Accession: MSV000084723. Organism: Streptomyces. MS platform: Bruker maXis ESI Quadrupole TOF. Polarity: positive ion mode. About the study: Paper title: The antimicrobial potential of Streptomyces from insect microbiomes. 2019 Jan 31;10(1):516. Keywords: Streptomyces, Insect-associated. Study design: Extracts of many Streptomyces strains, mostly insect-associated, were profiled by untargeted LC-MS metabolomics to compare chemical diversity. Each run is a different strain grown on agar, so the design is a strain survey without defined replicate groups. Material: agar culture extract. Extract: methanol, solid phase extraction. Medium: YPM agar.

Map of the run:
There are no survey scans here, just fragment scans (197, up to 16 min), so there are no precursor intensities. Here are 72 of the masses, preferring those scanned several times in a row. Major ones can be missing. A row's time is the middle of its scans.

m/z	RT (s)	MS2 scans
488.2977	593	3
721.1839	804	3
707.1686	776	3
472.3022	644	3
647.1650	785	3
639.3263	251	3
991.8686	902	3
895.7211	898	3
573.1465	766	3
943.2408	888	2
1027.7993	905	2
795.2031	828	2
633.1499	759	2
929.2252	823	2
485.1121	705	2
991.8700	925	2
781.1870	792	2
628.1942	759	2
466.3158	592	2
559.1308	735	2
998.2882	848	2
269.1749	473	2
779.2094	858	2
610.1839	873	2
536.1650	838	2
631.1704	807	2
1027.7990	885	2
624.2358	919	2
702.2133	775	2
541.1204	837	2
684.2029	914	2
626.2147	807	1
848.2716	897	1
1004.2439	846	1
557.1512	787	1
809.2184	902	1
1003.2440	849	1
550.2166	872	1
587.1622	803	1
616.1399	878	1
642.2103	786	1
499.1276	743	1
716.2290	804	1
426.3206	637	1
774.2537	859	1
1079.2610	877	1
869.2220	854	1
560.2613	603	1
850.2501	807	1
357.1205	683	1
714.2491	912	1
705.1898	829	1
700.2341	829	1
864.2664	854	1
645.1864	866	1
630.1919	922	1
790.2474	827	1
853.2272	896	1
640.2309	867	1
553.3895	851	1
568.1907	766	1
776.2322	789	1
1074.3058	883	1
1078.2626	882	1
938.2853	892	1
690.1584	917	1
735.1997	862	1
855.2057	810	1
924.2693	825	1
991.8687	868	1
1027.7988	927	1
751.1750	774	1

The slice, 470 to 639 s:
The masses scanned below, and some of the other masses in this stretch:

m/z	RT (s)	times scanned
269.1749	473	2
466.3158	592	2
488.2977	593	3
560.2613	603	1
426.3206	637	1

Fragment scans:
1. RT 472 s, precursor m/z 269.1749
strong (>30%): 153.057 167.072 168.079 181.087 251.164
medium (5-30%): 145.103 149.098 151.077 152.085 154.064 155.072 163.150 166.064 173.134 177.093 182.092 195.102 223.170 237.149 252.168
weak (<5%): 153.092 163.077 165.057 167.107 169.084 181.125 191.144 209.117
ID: Ion C15H25O4+, likely [M+H]+ of C15H24O4; structure open. Estimated probability 0.99.
Assigned peaks: 251.164 C15H23O3+ (loss of H2O); 237.149 C14H21O3+ (loss of CH4O); 223.170 C14H23O2+ (loss of CH2O2); 209.117 C12H17O3+ (loss of C3H8O); 195.102 C11H15O3+ (loss of C4H10O); 191.144 C13H19O+ (loss of C2H6O3); 181.087 C10H13O3+ (loss of C5H12O); 173.134 C13H17+; 167.107 C10H15O2+ (loss of C5H10O2); 167.072 C9H11O3+ (loss of C6H14O); 163.150 C12H19+ (loss of C3H6O4); 155.072 C8H11O3+ (loss of C7H14O); 153.092 C9H13O2+ (loss of C6H12O2); 153.057 C8H9O3+ (loss of C7H16O); 151.077 C9H11O2+ (loss of C6H14O2); 149.098 C10H13O+ (loss of C5H12O3); 145.103 C11H13+

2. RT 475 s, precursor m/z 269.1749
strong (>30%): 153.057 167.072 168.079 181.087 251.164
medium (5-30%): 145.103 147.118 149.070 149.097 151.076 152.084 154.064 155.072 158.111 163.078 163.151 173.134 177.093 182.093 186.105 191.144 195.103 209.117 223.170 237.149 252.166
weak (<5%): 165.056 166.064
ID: Ion C15H25O4+, likely [M+H]+ of C15H24O4; structure open. Estimated probability 0.99.
Assigned peaks: 251.164 C15H23O3+ (loss of H2O); 237.149 C14H21O3+ (loss of CH4O); 223.170 C14H23O2+ (loss of CH2O2); 209.117 C12H17O3+ (loss of C3H8O); 195.103 C11H15O3+ (loss of C4H10O); 191.144 C13H19O+ (loss of C2H6O3); 181.087 C10H13O3+ (loss of C5H12O); 173.134 C13H17+; 167.072 C9H11O3+ (loss of C6H14O); 155.072 C8H11O3+ (loss of C7H14O); 153.057 C8H9O3+ (loss of C7H16O); 151.076 C9H11O2+ (loss of C6H14O2); 149.097 C10H13O+ (loss of C5H12O3); 147.118 C11H15+ (loss of C4H10O4); 145.103 C11H13+

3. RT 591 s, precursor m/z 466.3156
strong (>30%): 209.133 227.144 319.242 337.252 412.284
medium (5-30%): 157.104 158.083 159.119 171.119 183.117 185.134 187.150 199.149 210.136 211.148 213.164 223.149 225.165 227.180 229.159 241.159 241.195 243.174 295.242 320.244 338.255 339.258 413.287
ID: Formula C26H43NO6, ion [M+H]+. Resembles glycocholic acid (CC(CCC(=O)NCC(=O)O)C1CCC2C3C(O)CC4CC(O)CCC4(C)C3CC(O)C12C) but not peak for peak; possibly an isomer.
Assigned peaks: 412.284 C26H38NO3+ (loss of 3 H2O); 337.252 C24H33O+; 319.242 C24H31+; 243.174 C17H23O+; 241.195 C18H25+; 241.159 C17H21O+; 229.159 C16H21O+; 227.180 C17H23+; 227.144 C16H19O+; 225.165 C17H21+; 223.149 C17H19+; 213.164 C16H21+; 211.148 C16H19+; 209.133 C16H17+; 199.149 C15H19+; 187.150 C14H19+; 185.134 C14H17+; 183.117 C14H15+; 171.119 C13H15+; 159.119 C12H15+; 158.083 C7H12NO3+; 157.104 C12H13+

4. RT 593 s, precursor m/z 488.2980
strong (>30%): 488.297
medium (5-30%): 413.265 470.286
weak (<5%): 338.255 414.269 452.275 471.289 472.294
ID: Comes out with scan 3, and the two masses fit one molecule, C26H43NO6, as [M+H]+ there and [M+Na]+ here. Likely glycocholic acid, CC(CCC(=O)NCC(=O)O)C1CCC2C3C(O)CC4CC(O)CCC4(C)C3CC(O)C12C or a close isomer (C26H43NO6, [M+Na]+). Estimated probability 0.81.
Ranked candidates for C26H43NO6 [M+Na]+: glycocholic acid, CC(CCC(=O)NCC(=O)O)C1CCC2C3C(O)CC4CC(O)CCC4(C)C3CC(O)C12C 0.39; CC(CCC(=O)NCC(=O)O)C1CCC2C3CC(O)C4CC(O)CCC4(C)C3CC(O)C12C 0.11; CC(CCC(=O)NCC(=O)O)C1CCC2C3(O)CCC4CC(O)CCC4(C)C3CC(O)C12C 0.05; other 0.45
Assigned peaks: 488.297 C26H43NNaO6+ (precursor); 470.286 C26H41NNaO5+ (loss of H2O); 413.265 C24H38NaO4+ (loss of C2H5NO2); 338.255 C16H36NO6+ (loss of C10H7Na)

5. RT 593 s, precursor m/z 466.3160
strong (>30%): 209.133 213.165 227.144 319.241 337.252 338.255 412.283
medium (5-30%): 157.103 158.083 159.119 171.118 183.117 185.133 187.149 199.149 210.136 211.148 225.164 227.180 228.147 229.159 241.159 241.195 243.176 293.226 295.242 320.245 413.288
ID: Appears at about the same time as scan 4, and the two masses fit one molecule, C26H43NO6, as [M+Na]+ there and [M+H]+ here. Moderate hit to glycocholic acid, C12C(O)CC3CC(O)CCC3(C)C1CC(O)C1(C)C(C(C)CCC(=O)NCC(=O)O)CCC21; C26H43NO6 as [M+H]+. The formula is firmer than the structure.
Assigned peaks: 412.283 C26H38NO3+ (loss of 3 H2O); 337.252 C24H33O+; 319.241 C24H31+; 243.176 C17H23O+; 241.195 C18H25+; 241.159 C17H21O+; 229.159 C16H21O+; 227.180 C17H23+; 227.144 C16H19O+; 225.164 C17H21+; 213.165 C16H21+; 211.148 C16H19+; 209.133 C16H17+; 199.149 C15H19+; 187.149 C14H19+; 185.133 C14H17+; 183.117 C14H15+; 171.118 C13H15+; 159.119 C12H15+; 158.083 C7H12NO3+; 157.103 C12H13+

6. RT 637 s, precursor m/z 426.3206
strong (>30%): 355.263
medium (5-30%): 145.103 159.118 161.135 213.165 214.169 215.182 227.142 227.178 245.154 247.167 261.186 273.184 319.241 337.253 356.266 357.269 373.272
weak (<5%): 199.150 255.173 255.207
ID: C24H40O5, [M+NH4]+: cholic acid or an isomer (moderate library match). CC(CCC(=O)O)C1CCC2C3C(O)CC4CC(O)CCC4(C)C3CC(O)C12C.
Assigned peaks: 373.272 C24H37O3+ (loss of 2 H2O + NH3); 355.263 C24H35O2+; 337.253 C24H33O+; 227.178 C17H23+; 227.142 C16H19O+; 199.150 C15H19+; 159.118 C12H15+

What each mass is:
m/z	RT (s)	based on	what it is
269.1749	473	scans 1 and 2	probably C15H24O4 [M+H]+
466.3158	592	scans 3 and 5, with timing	probably [M+H]+ of the molecule that gives 488.2977 (likely glycocholic acid or an isomer)
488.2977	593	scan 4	likely glycocholic acid or an isomer, C26H43NO6 [M+Na]+
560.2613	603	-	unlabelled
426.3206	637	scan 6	tentatively cholic acid or an isomer, C24H40O5 [M+NH4]+

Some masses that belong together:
- At 593 s, 2 masses probably come from one molecule, likely glycocholic acid or an isomer (C26H43NO6): 488.2977 [M+Na]+ and 466.3158 [M+H]+.